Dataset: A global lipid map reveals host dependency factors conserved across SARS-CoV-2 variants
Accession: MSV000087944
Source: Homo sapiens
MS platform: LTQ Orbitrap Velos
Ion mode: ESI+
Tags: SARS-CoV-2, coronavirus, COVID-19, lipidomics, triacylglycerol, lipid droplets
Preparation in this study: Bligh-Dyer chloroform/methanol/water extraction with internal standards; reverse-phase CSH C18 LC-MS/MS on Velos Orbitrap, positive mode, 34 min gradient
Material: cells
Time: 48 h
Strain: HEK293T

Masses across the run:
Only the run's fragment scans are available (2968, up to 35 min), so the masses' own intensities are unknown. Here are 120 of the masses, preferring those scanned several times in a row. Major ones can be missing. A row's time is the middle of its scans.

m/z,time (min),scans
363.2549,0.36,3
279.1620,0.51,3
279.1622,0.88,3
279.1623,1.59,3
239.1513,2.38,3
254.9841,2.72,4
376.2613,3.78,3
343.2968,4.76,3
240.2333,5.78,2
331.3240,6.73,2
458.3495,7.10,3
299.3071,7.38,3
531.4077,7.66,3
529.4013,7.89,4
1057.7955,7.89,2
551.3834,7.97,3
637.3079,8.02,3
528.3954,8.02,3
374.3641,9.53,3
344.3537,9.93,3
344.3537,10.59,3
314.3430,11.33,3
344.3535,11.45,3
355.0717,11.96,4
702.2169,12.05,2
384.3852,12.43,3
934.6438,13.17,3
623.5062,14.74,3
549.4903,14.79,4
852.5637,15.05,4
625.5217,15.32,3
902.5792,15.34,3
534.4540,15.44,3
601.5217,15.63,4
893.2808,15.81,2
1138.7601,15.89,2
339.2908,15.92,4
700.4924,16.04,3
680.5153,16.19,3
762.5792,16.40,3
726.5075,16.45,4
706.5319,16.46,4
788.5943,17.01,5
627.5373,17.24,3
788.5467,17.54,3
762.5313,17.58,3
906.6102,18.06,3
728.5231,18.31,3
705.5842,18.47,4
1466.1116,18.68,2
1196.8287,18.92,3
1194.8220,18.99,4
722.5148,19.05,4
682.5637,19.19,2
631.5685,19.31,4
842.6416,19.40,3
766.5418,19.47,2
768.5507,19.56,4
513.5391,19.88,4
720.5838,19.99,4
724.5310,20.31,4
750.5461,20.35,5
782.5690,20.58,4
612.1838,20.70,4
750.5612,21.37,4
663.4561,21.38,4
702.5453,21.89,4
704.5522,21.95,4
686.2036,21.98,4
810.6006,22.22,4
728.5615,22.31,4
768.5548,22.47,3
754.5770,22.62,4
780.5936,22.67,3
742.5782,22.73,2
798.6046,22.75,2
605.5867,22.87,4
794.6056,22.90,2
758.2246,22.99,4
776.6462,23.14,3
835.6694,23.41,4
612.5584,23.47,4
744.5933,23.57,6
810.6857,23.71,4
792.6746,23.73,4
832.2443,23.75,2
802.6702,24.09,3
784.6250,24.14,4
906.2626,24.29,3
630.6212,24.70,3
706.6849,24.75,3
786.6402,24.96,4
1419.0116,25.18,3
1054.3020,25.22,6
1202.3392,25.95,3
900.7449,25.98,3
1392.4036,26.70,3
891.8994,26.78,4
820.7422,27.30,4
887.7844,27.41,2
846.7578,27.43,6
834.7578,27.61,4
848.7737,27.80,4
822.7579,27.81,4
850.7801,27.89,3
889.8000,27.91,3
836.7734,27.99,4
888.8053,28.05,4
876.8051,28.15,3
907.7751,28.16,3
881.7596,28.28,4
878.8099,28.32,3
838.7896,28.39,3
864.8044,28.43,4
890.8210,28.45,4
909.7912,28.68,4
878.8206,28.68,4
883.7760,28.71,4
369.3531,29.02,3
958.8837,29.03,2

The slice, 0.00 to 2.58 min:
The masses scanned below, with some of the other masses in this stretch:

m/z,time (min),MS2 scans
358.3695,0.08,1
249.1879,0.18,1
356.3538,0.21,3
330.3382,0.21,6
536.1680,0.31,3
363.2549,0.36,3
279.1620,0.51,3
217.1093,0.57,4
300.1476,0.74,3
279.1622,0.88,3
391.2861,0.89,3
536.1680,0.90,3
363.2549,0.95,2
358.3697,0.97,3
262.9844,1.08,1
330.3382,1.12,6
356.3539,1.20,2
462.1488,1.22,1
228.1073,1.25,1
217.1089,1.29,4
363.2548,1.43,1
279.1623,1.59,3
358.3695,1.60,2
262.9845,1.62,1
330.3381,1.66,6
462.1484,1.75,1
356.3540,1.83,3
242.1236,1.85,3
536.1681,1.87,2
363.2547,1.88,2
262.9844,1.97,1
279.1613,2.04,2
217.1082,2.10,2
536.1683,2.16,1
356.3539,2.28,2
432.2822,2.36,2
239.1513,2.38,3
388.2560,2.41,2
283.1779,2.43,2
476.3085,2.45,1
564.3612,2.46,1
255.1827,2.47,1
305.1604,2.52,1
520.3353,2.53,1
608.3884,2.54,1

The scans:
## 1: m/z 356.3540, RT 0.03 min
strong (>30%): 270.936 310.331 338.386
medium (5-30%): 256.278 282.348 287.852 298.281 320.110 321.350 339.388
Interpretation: Best ion formula, uncertain: C22H46NO2+. Some main peaks are unassigned, so the spectrum may be mixed.

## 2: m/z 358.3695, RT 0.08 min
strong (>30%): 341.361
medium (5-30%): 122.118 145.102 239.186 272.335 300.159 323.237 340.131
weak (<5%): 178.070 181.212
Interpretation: Best ion formula, uncertain: C22H48NO2+. Some main peaks are unassigned, so the spectrum may be mixed.

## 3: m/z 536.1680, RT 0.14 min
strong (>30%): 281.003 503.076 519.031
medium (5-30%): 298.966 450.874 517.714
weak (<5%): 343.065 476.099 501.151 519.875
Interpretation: Likely siloxane background ion. A better scan would help confirm this.

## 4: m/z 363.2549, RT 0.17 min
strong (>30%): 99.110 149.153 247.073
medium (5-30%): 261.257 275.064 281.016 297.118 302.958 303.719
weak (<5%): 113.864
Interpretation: Best ion formula, uncertain: C22H35O4+. A better scan would help confirm this. Some main peaks are unassigned, so the spectrum may be mixed.

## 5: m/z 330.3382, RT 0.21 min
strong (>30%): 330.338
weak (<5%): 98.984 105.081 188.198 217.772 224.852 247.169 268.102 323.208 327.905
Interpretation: Best ion formula, uncertain: C20H44NO2+. A better scan would help confirm this.

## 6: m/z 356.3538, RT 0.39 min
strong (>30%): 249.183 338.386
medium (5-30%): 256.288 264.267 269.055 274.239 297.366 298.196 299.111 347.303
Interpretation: Composition C22H46NO2+; not identified further. Some main peaks are unassigned, so the spectrum may be mixed.

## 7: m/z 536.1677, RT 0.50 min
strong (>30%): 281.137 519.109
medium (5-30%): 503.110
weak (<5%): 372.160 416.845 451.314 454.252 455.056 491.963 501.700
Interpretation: Likely siloxane background ion. A better scan would help confirm this.

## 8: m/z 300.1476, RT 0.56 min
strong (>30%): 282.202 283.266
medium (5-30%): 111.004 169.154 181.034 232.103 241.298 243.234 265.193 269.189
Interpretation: Best ion formula, uncertain: C14H23ClN3O2+. A better scan would help confirm this. Some main peaks are unassigned, so the spectrum may be mixed.

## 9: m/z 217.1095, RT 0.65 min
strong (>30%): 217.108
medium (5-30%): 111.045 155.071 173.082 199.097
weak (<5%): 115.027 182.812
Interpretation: By mass alone: 173.082 C8H13O4+, 155.071 C8H11O3+, 111.045 C6H7O2+. No formula scored well. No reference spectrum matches.

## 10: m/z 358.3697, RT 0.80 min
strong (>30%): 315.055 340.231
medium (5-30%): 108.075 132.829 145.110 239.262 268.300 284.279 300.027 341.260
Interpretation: Best ion formula, uncertain: C22H48NO2+. Some main peaks are unassigned, so the spectrum may be mixed.

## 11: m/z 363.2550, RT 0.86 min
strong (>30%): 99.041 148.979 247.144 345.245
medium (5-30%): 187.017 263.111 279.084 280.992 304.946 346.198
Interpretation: Best ion formula, uncertain: C22H35O4+. A better scan would help confirm this. Some main peaks are unassigned, so the spectrum may be mixed.

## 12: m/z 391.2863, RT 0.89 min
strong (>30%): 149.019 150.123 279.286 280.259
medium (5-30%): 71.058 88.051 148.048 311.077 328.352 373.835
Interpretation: Best ion formula, uncertain: C24H39O4+. A better scan would help confirm this. Some main peaks are unassigned, so the spectrum may be mixed.

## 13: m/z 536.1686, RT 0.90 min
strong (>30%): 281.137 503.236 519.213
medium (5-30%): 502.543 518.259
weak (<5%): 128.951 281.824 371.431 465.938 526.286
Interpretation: Likely siloxane background ion. A better scan would help confirm this.

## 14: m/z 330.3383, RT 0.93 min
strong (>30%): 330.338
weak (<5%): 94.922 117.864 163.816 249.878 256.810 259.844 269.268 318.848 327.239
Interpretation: Composition C20H44NO2+; not identified further. A better scan would help confirm this.

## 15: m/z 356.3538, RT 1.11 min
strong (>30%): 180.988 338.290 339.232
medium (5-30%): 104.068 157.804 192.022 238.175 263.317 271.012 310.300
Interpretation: Best ion formula, uncertain: C22H46NO2+. Some main peaks are unassigned, so the spectrum may be mixed.

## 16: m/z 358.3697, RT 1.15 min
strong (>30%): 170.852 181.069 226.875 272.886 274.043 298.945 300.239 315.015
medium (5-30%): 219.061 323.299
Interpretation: Best ion formula, uncertain: C22H48NO2+. Some main peaks are unassigned, so the spectrum may be mixed.

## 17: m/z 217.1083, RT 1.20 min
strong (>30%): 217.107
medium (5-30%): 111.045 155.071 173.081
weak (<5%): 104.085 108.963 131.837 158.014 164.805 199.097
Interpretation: Precursor loses H2O to 199.097. Candidate ion formulas, none certain: C10H17O5+, score 0.81. If right, neutral C10H16O5, [M+H]+. If C10H17O5+: fragment formulas: 199.097 C10H15O4+, 173.081 C8H13O4+, 155.071 C8H11O3+, 111.045 C6H7O2+. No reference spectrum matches.

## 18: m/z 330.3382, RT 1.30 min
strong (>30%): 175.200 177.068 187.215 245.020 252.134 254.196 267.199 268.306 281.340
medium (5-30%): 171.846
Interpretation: Best ion formula, uncertain: C20H44NO2+. Some main peaks are unassigned, so the spectrum may be mixed.

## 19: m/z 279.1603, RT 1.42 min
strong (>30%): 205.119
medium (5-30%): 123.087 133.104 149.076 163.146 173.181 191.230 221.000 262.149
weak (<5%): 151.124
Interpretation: Best ion formula, uncertain: C16H23O4+. A better scan would help confirm this. Some main peaks are unassigned, so the spectrum may be mixed.

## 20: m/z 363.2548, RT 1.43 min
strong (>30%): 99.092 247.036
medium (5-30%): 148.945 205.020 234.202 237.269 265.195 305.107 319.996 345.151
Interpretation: Best ion formula, uncertain: C22H35O4+. A better scan would help confirm this. Some main peaks are unassigned, so the spectrum may be mixed.

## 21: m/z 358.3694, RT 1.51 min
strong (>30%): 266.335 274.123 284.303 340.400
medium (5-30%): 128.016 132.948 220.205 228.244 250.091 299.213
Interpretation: Best ion formula, uncertain: C22H48NO2+. Some main peaks are unassigned, so the spectrum may be mixed.

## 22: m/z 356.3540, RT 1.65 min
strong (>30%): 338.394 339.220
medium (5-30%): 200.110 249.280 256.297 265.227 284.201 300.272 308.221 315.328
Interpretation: Best ion formula, uncertain: C22H46NO2+. Some main peaks are unassigned, so the spectrum may be mixed.

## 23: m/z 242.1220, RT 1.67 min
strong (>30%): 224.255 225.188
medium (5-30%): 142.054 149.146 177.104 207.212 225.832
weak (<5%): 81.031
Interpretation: Best ion formula, uncertain: C12H20NO2S+. A better scan would help confirm this. Some main peaks are unassigned, so the spectrum may be mixed.

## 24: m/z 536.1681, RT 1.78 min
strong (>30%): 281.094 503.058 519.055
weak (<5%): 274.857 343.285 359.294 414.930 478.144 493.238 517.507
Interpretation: Likely siloxane background ion. A better scan would help confirm this.

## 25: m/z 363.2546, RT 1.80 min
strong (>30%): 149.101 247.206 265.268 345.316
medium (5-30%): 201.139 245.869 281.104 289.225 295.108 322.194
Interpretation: Best ion formula, uncertain: C22H35O4+. Some main peaks are unassigned, so the spectrum may be mixed.

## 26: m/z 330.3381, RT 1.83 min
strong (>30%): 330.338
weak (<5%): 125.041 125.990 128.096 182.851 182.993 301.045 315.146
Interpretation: Best ion formula, uncertain: C20H44NO2+.

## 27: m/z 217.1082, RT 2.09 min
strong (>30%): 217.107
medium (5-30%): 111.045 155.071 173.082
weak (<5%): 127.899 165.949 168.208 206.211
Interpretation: Best ion formula, uncertain: C10H17O5+. The call may need more than this one scan.
Candidates, with the chance of each: bis(2-hydroxyethyl) hexanedioate, O=C(CCCCC(=O)OCCO)OCCO as [M+H-H2O]+ 0.06; Lactone G (AA-DEG), O=C1CCCCC(=O)OCCOCCO1 as [M+H]+ 0.06; 6-[2-(2-hydroxyethoxy)ethoxy]-6-oxohexanoic acid, O=C(O)CCCCC(=O)OCCOCCO as [M+H-H2O]+ 0.04; other 0.84
Fragment ions: 217.107 C10H17O5+ (precursor); 173.082 C8H13O4+ loss of C2H4O; 155.071 C8H11O3+ loss of C2H6O2; 111.045 C6H7O2+

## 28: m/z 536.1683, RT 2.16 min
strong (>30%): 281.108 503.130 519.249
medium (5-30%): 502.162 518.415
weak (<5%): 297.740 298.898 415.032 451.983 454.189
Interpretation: Likely siloxane background ion. A better scan would help confirm this.

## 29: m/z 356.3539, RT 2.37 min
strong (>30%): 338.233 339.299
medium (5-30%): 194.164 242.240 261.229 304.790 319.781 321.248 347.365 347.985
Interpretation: Best ion formula, uncertain: C22H46NO2+. Some main peaks are unassigned, so the spectrum may be mixed.

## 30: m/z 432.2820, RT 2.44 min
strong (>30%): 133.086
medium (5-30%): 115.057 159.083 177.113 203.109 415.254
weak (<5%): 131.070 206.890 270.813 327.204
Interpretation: Best ion formula, uncertain: C18H42NO10+. This ion alone may not settle the call.
Fragment ions: 177.113 C8H17O4+; 133.086 C6H13O3+

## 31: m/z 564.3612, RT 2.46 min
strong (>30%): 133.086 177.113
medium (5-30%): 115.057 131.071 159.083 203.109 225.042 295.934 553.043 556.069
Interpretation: Likely dodecaethylene glycol, OCCOCCOCCOCCOCCOCCOCCOCCOCCOCCOCCOCCO (C24H50O13, [M+NH4]+). A better scan would help confirm this.
Candidates for C24H50O13 [M+NH4]+, with the chance of each: dodecaethylene glycol, OCCOCCOCCOCCOCCOCCOCCOCCOCCOCCOCCOCCO 0.72; OCCOCCOCCOCCOCCOCCCCOCCOCCOCCOCCOCCOO 0.03; other 0.25
Fragment ions: 177.113 C8H17O4+ from *CCOCCOCCOCCO; 133.086 C6H13O3+ from *CCOCCOCCO; 131.071 C6H11O3+

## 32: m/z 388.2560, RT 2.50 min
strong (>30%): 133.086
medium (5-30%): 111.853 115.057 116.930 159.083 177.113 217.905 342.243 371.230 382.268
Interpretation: Likely Octaethylene glycol, OCCOCCOCCOCCOCCOCCOCCOCCO (C16H34O9, [M+NH4]+).
Candidates for C16H34O9 [M+NH4]+, with the chance of each: Octaethylene glycol, OCCOCCOCCOCCOCCOCCOCCOCCO 0.78; other 0.22
Fragment ions: 371.230 C16H35O9+ loss of NH3; 177.113 C8H17O4+ from *CCOCCOCCOCCO; 133.086 C6H13O3+ from *CCOCCOCCO

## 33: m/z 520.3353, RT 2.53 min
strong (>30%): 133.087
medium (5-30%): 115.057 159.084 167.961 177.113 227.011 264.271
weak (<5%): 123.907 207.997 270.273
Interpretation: Likely undecaethylene glycol, OCCOCCOCCOCCOCCOCCOCCOCCOCCOCCOCCO (C22H46O12, [M+NH4]+). A better scan would help confirm this.
Candidates for C22H46O12 [M+NH4]+, with the chance of each: undecaethylene glycol, OCCOCCOCCOCCOCCOCCOCCOCCOCCOCCOCCO 0.72; CCOC(O)COCCOCCOCCOCCOCCOCCOCCOCCOCCO 0.06; other 0.22
Fragment ions: 177.113 C8H17O4+ from *CCOCCOCCOCCO; 133.087 C6H13O3+ from *CCOCCOCCO

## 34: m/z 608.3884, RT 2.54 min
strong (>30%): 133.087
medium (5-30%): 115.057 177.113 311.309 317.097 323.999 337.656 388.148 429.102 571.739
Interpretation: Likely HO-PEG13-OH, OCCOCCOCCOCCOCCOCCOCCOCCOCCOCCOCCOCCOCCO (C26H54O14, [M+NH4]+). Class: Organooxygen compounds.
Candidates for C26H54O14 [M+NH4]+, with the chance of each: HO-PEG13-OH, OCCOCCOCCOCCOCCOCCOCCOCCOCCOCCOCCOCCOCCO 0.78; other 0.22
Fragment ions: 177.113 C8H17O4+ from *CCOCCOCCOCCO; 133.087 C6H13O3+ from *CCOCCOCCO

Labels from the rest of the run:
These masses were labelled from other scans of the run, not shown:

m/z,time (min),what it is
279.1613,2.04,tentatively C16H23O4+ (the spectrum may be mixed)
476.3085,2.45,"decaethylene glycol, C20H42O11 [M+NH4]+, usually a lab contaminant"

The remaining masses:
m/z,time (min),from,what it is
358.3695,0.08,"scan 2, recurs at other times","tentatively C22H48NO2+ (the spectrum may be mixed) (perhaps background, or a peak's tail)"
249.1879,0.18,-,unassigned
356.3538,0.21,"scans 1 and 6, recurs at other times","tentatively C22H46NO2+ (the spectrum may be mixed) (perhaps background, or a peak's tail)"
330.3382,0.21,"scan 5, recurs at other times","tentatively C20H44NO2+ (perhaps background, or a peak's tail)"
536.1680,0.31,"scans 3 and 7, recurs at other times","probably a siloxane background ion (perhaps background, or a peak's tail)"
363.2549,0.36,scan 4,tentatively C22H35O4+ (the spectrum may be mixed)
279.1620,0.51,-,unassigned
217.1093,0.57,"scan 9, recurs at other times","unassigned (perhaps background, or a peak's tail)"
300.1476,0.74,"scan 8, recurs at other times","tentatively C14H23ClN3O2+ (the spectrum may be mixed) (perhaps background, or a peak's tail)"
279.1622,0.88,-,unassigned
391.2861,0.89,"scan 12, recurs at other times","tentatively C24H39O4+ (the spectrum may be mixed) (perhaps background, or a peak's tail)"
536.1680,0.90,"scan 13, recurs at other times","probably a siloxane background ion (perhaps background, or a peak's tail)"
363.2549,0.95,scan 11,tentatively C22H35O4+ (the spectrum may be mixed)
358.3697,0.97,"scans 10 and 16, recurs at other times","tentatively C22H48NO2+ (the spectrum may be mixed) (perhaps background, or a peak's tail)"
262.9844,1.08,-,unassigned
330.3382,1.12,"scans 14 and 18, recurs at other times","probably C20H44NO2+ (perhaps background, or a peak's tail)"
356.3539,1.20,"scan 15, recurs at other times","tentatively C22H46NO2+ (the spectrum may be mixed) (perhaps background, or a peak's tail)"
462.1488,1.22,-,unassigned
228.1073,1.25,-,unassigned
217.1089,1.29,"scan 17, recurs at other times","unassigned (perhaps background, or a peak's tail)"
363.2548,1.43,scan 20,tentatively C22H35O4+ (the spectrum may be mixed)
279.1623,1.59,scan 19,tentatively C16H23O4+ (the spectrum may be mixed)
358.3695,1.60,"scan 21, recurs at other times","tentatively C22H48NO2+ (the spectrum may be mixed) (perhaps background, or a peak's tail)"
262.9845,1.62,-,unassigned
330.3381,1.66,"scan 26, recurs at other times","tentatively C20H44NO2+ (perhaps background, or a peak's tail)"
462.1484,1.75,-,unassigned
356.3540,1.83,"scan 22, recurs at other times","tentatively C22H46NO2+ (the spectrum may be mixed) (perhaps background, or a peak's tail)"
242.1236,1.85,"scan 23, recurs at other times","tentatively C12H20NO2S+ (the spectrum may be mixed) (perhaps background, or a peak's tail)"
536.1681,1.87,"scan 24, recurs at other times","probably a siloxane background ion (perhaps background, or a peak's tail)"
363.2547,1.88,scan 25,tentatively C22H35O4+ (the spectrum may be mixed)
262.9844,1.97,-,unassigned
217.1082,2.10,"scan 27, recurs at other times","tentatively C10H17O5+ (perhaps background, or a peak's tail)"
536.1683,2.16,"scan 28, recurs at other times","probably a siloxane background ion (perhaps background, or a peak's tail)"
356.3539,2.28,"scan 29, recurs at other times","tentatively C22H46NO2+ (the spectrum may be mixed) (perhaps background, or a peak's tail)"
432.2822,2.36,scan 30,"tentatively C18H42NO10+, in a PEG-type series, so probably a contaminant"
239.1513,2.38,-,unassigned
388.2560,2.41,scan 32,"likely Octaethylene glycol, C16H34O9 [M+NH4]+, usually a lab contaminant"
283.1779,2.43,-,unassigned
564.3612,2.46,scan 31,"likely dodecaethylene glycol, C24H50O13 [M+NH4]+, usually a lab contaminant"
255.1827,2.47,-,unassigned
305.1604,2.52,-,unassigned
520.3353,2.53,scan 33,"likely undecaethylene glycol, C22H46O12 [M+NH4]+, usually a lab contaminant"
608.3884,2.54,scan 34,"likely HO-PEG13-OH, C26H54O14 [M+NH4]+, usually a lab contaminant"